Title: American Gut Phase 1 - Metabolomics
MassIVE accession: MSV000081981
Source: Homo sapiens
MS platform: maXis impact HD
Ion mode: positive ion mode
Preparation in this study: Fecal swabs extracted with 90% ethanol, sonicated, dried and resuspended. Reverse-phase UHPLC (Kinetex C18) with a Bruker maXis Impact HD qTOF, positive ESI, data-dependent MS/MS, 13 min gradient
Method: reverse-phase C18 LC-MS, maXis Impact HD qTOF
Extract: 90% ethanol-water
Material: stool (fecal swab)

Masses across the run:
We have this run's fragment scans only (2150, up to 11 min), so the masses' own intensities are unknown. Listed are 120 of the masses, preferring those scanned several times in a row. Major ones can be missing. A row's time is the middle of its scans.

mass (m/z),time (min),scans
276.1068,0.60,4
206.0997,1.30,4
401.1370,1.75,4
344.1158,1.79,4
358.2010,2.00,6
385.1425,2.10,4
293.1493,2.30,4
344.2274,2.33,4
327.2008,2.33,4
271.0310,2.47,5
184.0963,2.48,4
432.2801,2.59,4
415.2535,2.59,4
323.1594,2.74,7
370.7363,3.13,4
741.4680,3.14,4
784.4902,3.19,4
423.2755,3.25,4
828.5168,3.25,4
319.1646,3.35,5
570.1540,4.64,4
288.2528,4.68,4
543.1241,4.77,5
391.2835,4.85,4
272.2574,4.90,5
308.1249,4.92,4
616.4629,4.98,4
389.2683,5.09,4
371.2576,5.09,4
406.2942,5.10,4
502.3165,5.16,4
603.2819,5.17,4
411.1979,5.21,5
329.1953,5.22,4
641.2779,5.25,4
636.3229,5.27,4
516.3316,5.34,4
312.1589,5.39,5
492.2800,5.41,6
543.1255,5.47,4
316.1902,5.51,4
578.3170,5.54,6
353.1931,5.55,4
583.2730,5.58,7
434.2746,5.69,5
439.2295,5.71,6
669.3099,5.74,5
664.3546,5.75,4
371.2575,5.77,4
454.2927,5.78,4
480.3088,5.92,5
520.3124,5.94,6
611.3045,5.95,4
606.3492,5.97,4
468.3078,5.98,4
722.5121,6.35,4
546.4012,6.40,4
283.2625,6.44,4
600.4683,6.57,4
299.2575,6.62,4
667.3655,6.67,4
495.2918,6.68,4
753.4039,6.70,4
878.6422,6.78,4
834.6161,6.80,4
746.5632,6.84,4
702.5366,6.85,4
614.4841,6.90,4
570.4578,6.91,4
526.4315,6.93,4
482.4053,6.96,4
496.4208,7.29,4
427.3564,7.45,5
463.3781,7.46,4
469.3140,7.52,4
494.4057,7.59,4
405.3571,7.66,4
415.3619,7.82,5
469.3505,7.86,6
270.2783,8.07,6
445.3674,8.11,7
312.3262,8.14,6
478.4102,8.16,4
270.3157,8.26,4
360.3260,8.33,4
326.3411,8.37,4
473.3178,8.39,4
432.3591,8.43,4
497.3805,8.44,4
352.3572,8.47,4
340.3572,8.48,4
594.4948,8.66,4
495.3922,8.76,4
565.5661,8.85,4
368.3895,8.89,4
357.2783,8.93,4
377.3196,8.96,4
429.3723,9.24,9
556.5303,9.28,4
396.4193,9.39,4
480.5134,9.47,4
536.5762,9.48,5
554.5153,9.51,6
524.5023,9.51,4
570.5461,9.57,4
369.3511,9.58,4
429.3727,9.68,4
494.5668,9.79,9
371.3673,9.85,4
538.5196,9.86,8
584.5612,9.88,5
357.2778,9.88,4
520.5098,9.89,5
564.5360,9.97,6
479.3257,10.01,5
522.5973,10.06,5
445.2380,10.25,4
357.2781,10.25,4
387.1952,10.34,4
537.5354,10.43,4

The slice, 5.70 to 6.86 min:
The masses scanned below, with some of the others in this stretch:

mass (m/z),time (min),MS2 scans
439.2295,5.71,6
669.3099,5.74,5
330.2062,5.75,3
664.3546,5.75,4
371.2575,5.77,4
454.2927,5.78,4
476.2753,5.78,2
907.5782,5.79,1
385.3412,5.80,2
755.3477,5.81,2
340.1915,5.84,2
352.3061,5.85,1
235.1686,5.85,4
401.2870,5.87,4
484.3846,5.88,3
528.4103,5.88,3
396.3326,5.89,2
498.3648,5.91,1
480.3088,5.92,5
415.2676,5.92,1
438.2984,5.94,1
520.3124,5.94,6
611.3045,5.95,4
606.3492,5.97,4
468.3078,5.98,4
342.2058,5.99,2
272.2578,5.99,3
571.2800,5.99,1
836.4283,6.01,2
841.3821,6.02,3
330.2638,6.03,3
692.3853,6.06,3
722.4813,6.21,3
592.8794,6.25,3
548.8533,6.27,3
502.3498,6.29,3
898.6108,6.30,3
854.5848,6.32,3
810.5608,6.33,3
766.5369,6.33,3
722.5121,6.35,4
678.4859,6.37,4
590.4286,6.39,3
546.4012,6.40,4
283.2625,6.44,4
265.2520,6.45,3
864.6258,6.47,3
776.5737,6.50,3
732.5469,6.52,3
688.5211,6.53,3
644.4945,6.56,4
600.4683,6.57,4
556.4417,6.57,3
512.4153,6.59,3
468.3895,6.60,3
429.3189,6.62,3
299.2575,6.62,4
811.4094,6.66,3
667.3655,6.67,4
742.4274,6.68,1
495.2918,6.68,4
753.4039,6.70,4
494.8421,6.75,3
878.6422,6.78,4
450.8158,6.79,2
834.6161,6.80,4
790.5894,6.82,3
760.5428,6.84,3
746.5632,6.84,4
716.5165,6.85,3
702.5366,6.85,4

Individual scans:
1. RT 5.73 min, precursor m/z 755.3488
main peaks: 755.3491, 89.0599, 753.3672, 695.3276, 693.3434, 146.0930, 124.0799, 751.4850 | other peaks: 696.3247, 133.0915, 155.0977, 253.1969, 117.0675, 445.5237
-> Losses from the precursor: C2H4O2 to 695.3276. Fragments with one fitting formula: 89.0599 C4H9O2+.

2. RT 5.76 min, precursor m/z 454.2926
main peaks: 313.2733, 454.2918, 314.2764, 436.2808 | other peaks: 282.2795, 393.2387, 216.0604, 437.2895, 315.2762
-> LPE 16:0, C21H44NO7P, [M+H]+; lysophosphatidylethanolamine by its class-specific fragments.
Peaks: 313.2733 C19H37O3+ loss of C2H8NO4P | 393.2387 C19H38O6P+ loss of C2H7NO | 436.2808 C21H43NO6P+ loss of H2O | 454.2918 precursor

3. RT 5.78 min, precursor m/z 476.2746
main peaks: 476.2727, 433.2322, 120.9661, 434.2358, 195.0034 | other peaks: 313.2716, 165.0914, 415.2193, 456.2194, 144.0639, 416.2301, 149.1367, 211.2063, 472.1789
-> Appears at about the same time as scan 2, and together they fit one molecule, C21H44NO7P, as [M+H]+ there and [M+Na]+ here. A weak lead: LPE 16:0, C21H44NO7P, [M+Na]+. (p = 0.52).
Peaks: 144.0639 C6H10NO3+ | 313.2716 C19H37O3+ loss of C2H7NNaO4P | 415.2193 C19H37NaO6P+ loss of C2H7NO | 433.2322 C19H39NaO7P+ loss of C2H5N | 476.2727 precursor

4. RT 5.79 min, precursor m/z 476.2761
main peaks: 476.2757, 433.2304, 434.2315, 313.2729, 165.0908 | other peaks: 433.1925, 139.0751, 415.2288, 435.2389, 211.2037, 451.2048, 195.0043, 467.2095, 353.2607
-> Comes out with scan 2, and together they fit one molecule, C21H44NO7P, as [M+H]+ there and [M+Na]+ here. A weak lead: LPE 16:0, C21H44NO7P, [M+Na]+.

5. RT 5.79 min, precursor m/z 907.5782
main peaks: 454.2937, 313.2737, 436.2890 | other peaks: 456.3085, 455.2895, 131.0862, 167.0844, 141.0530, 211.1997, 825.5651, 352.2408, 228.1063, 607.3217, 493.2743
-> Appears at about the same time as scan 2, and the two masses fit one molecule, C21H44NO7P, as [M+H]+ there and [2M+H]+ here. The ion is then C42H89N2O14P2+.
Peaks: 141.0530 C7H9O3+ | 454.2937 C28H40NO4+

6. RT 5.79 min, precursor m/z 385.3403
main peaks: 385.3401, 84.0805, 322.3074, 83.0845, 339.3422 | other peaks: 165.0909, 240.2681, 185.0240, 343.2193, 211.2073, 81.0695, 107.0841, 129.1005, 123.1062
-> Ion formula C22H45N2O3+; adduct and structure open. A better scan would help confirm this.

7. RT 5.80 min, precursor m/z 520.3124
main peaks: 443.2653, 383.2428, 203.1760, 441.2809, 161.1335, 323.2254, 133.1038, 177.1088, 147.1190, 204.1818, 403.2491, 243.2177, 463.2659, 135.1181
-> Ion formula C25H46NO10+; adduct and structure open. A better scan would help confirm this.

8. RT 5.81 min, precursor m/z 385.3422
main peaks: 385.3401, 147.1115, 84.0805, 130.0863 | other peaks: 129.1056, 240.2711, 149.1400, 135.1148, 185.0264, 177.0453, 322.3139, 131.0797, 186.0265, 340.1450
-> [M+H]+ of C22H44N2O3; a weak lead is Lys-C16:0, CCCCCCCCCCCCCCCC(=O)NC(CCCCN)C(=O)O or something close to it.

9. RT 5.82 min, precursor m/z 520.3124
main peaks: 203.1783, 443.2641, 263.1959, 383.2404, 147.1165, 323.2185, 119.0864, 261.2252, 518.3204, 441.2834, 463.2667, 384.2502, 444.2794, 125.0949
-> Ion formula C25H46NO10+; adduct and structure open. A better scan would help confirm this. (p = 0.94).
Peaks: 125.0949 C8H13O+ | 147.1165 C11H15+ | 203.1783 C15H23+ | 323.2185 C19H31O4+ loss of C6H15NO6 | 383.2404 C21H35O6+ loss of C4H11NO4 | 384.2502 C24H34NO3+ | 441.2834 C24H41O7+ loss of CH5NO3 | 443.2641 C23H39O8+ loss of C2H7NO2 | 444.2794 C19H42NO10+ loss of C6H4

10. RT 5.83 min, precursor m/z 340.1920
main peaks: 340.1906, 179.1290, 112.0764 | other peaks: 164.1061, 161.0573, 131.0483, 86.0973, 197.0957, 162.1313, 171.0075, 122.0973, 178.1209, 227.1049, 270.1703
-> Best ion formula, uncertain: C21H26NO3+.

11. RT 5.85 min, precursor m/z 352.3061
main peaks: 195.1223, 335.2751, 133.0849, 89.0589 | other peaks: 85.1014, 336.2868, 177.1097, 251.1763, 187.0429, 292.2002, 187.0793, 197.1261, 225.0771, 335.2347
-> Best ion formula, uncertain: C18H42NO5+. This ion alone may not settle the call. (p = 0.89).
Peaks: 85.1014 C6H13+ | 195.1223 C8H19O5+ loss of C10H23N

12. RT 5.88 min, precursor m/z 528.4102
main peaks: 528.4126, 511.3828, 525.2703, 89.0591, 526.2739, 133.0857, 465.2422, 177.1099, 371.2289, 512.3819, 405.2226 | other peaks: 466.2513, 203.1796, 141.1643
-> Losses from the precursor: NH3 to 511.3828. Fragments with one fitting formula: 89.0591 C4H9O2+.

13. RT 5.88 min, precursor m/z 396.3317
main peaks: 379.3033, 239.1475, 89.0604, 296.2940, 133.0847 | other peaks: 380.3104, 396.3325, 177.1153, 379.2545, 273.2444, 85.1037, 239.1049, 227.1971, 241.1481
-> Ion formula C20H46NO6+; adduct and structure open. A better scan would help confirm this. (p = 0.98).
Peaks: 239.1475 C10H23O6+ loss of C10H23N | 296.2940 C19H38NO+ | 379.3033 C20H43O6+ loss of NH3 | 396.3325 precursor

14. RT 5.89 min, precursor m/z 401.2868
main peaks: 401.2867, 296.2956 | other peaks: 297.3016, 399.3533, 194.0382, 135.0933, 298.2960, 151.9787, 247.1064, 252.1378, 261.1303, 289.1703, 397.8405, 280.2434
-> Ion formula C20H42NaO6+; adduct and structure open. This ion alone may not settle the call.

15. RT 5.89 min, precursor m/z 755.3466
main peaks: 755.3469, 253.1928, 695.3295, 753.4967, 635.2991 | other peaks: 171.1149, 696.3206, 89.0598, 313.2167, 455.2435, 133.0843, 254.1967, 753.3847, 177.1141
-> Best ion formula, uncertain: C35H56NaO16+. The call may need more than this one scan.

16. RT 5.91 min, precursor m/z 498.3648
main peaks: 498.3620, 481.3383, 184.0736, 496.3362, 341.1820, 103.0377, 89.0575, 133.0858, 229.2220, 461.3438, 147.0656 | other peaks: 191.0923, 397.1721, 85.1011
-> Losses from the precursor: NH3 to 481.3383. Fragments with one fitting formula: 103.0377 C4H7O3+, 85.1011 C6H13+.

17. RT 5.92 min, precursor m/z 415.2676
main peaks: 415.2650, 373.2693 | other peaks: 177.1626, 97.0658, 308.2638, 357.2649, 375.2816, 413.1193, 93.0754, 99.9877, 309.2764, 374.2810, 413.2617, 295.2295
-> Unassigned.

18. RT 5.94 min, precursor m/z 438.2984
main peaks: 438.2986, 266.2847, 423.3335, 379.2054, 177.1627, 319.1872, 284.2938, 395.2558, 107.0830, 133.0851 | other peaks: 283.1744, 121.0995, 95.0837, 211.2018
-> Ion formula C21H45NO6P+; adduct and structure open. A better scan would help confirm this.

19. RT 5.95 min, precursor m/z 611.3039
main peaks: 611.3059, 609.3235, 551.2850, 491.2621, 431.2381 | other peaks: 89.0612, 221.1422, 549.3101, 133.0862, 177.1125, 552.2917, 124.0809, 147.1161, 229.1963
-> Losses from the precursor: C6H12O6 to 431.2381. Fragments with one fitting formula: 147.1161 C11H15+.

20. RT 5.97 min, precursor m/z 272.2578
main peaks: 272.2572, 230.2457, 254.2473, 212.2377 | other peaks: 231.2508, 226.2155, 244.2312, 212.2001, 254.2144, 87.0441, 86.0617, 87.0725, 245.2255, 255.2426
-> Best ion formula, uncertain: C16H34NO2+. A better scan would help confirm this. (p = 0.89).
Peaks: 87.0441 C4H7O2+ loss of C12H27N | 212.2001 C13H26NO+ loss of C3H8O | 226.2155 C14H28NO+ loss of C2H6O | 230.2457 C14H32NO+ loss of C2H2O | 254.2473 C16H32NO+ loss of H2O | 272.2572 precursor

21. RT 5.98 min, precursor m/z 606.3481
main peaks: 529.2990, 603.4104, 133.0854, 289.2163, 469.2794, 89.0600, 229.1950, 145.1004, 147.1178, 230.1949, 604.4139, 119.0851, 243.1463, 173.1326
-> Best ion formula, uncertain: C29H52NO12+. (p = 0.70).
Peaks: 89.0600 C4H9O2+ | 119.0851 C9H11+ | 145.1004 C11H13+ | 173.1326 C13H17+ | 229.1950 C17H25+ | 289.2163 C19H29O2+ | 529.2990 C27H45O10+ loss of C2H7NO2

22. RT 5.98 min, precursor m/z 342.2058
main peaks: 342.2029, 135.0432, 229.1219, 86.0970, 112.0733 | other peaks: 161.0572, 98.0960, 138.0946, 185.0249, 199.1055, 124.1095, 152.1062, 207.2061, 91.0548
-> Ion formula C21H28NO3+; adduct and structure open. (p = 0.99). Likely class: Benzodioxoles.
Peaks: 86.0970 C5H12N+ | 98.0960 C6H12N+ | 135.0432 C8H7O2+ | 152.1062 C9H14NO+ loss of C12H14O2 | 229.1219 C15H17O2+ loss of C6H11NO | 342.2029 precursor

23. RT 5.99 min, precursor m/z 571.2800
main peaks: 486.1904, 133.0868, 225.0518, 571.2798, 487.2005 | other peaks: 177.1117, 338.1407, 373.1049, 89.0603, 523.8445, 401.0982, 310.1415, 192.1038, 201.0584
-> [M+H]+ of C34H38N2O6; a weak lead is O=C(C1C=CC(c2ccc3c(c2)OCO3)C(C=Cc2ccc3c(c2)OCO3)C1C(=O)N1CCCCC1)N1CCCCC1 or something close to it. A better scan would help confirm this. (p = 0.50).
Peaks: 310.1415 C19H20NO3+ | 338.1407 C23H18N2O+• | 373.1049 C23H17O5+ loss of C11H22N2O | 401.0982 C24H17O6+ loss of C10H22N2 | 486.1904 C29H28NO6+ loss of C5H11N | 487.2005 C32H27N2O3+ | 571.2798 precursor
Ranked candidates for C34H38N2O6 [M+H]+: O=C(C1C=CC(c2ccc3c(c2)OCO3)C(C=Cc2ccc3c(c2)OCO3)C1C(=O)N1CCCCC1)N1CCCCC1, p=0.23 | O=C(C1C=CC(c2ccc3c(c2)OCO3)C(C(=O)N2CCCCC2)C1C=Cc1ccc2c(c1)OCO2)N1CCCCC1, p=0.10 | Pipercyclobutanamide A(rel), O=C(C=CC1C(C=Cc2ccc3c(c2)OCO3)C(C(=O)N2CCCCC2)C1c1ccc2c(c1)OCO2)N1CCCCC1, p=0.04 | O=C(C=CC1C(c2ccc3c(c2)OCO3)C=CC(C(=O)N2CCCCC2)C1c1ccc2c(c1)OCO2)N1CCCCC1, p=0.04 | not listed, p=0.59

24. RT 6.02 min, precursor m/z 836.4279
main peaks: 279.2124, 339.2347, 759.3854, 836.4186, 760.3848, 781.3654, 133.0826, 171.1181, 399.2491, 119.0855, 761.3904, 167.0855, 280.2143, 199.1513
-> Best ion formula, uncertain: C39H66NO18+. A better scan would help confirm this. (p = 0.80).
Peaks: 119.0855 C9H11+ | 167.0855 C13H11+ | 339.2347 C16H35O7+ | 399.2491 C25H35O4+ | 759.3854 C33H61NO18+• | 760.3848 C37H60O16+• | 781.3654 C35H59NO18+•

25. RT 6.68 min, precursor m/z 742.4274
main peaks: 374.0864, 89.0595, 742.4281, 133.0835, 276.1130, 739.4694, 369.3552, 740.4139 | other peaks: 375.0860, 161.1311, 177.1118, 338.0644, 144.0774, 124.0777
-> Fragments with one fitting formula: 161.1311 C12H17+, 89.0595 C4H9O2+.

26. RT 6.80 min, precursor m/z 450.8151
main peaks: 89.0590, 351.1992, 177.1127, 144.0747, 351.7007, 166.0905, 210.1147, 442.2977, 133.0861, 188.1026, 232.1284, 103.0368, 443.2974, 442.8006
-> Fragments with one fitting formula: 89.0590 C4H9O2+.

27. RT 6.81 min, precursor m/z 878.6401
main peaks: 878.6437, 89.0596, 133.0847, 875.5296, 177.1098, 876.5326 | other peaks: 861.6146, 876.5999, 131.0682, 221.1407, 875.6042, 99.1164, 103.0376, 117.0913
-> Fragments with one fitting formula: 117.0913 C6H13O2+, 103.0376 C4H7O3+, 99.1164 C7H15+, 89.0596 C4H9O2+.

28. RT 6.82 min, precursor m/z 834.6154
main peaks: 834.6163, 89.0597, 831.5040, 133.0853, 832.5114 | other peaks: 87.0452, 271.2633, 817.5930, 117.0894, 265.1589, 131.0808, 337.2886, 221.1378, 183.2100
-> Best ion formula, uncertain: C41H88NO15+.

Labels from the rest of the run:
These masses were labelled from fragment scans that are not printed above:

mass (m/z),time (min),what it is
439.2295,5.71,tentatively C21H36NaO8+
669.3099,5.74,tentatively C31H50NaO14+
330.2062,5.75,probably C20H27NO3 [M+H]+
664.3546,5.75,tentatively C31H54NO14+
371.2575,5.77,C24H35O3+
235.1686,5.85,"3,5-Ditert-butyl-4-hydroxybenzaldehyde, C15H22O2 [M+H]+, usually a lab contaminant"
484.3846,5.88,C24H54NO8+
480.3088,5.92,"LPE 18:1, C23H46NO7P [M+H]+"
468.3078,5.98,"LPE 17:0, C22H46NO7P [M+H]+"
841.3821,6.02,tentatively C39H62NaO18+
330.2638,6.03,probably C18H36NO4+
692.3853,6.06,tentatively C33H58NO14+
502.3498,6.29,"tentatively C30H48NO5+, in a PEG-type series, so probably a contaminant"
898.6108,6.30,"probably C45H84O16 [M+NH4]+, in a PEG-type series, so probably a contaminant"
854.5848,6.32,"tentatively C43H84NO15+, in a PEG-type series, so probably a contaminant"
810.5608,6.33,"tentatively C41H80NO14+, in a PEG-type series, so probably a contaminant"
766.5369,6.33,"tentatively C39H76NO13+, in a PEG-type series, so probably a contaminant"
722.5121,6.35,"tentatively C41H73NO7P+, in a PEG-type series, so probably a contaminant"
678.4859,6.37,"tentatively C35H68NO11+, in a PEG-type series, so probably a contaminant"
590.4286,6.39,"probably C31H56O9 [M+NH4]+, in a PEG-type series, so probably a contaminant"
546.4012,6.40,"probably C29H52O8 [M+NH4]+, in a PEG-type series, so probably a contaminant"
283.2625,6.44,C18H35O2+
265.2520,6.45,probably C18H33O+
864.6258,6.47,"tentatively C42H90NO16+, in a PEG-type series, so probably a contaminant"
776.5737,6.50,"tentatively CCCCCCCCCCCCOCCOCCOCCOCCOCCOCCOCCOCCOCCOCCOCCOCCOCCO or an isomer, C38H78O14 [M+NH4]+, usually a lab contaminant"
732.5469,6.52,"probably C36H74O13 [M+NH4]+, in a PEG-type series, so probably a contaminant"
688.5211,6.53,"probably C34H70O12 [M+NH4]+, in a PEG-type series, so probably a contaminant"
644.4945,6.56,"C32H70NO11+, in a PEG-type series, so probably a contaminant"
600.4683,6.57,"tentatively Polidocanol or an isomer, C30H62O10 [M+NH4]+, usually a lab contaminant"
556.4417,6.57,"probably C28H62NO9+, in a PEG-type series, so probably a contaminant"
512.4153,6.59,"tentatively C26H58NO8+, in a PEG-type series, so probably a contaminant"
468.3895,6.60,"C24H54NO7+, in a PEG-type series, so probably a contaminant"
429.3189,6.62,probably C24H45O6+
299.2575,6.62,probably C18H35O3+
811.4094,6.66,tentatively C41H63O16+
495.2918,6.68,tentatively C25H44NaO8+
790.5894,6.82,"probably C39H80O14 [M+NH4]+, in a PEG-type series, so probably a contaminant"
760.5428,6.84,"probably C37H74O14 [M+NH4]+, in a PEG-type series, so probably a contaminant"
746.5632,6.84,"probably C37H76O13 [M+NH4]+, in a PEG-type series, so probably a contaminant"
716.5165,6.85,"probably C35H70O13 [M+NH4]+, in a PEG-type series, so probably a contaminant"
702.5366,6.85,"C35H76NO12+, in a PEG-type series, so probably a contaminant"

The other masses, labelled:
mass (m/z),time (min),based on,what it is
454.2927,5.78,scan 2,"LPE 16:0, C21H44NO7P [M+H]+"
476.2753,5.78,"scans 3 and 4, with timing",probably [M+Na]+ of the molecule that gives 454.2927 (LPE 16:0)
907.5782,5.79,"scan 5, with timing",probably [2M+H]+ of the molecule that gives 454.2927 (LPE 16:0)
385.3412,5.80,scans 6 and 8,"tentatively Lys-C16:0 or an isomer, C22H44N2O3 [M+H]+"
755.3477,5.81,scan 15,tentatively C35H56NaO16+
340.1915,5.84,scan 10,tentatively C21H26NO3+
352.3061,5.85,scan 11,tentatively C18H42NO5+
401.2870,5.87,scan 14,probably C20H42NaO6+
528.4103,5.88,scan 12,unlabelled
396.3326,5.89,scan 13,probably C20H46NO6+
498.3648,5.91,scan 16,unlabelled
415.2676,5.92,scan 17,unlabelled
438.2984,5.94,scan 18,probably C21H45NO6P+
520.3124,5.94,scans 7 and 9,probably C25H46NO10+
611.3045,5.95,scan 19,unlabelled
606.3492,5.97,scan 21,tentatively C29H52NO12+
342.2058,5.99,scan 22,C21H28NO3+
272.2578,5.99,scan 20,tentatively C16H34NO2+
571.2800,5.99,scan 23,"tentatively O=C(C1C=CC(c2ccc3c(c2)OCO3)C(C=Cc2ccc3c(c2)OCO3)C1C(=O)N1CCCCC1)N1CCCCC1 or an isomer, C34H38N2O6 [M+H]+"
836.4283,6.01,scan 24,tentatively C39H66NO18+
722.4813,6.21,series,"likely a PEG-type polymer or detergent, in a series with steps of C2H4O"
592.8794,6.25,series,"likely a PEG-type polymer or detergent, in a series with steps of C2H4O"
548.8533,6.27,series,"likely a PEG-type polymer or detergent, in a series with steps of C2H4O"
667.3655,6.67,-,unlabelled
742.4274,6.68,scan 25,unlabelled
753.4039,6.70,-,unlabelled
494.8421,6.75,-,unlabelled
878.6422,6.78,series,"likely a PEG-type polymer or detergent, in a series with steps of C2H4O"
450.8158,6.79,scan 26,unlabelled
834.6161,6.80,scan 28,"tentatively C41H88NO15+, in a PEG-type series, so probably a contaminant"

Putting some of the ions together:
- At 5.78 min, 3 masses probably come from one molecule, LPE 16:0 (C21H44NO7P): 454.2927 [M+H]+, 476.2753 [M+Na]+ and 907.5782 [2M+H]+.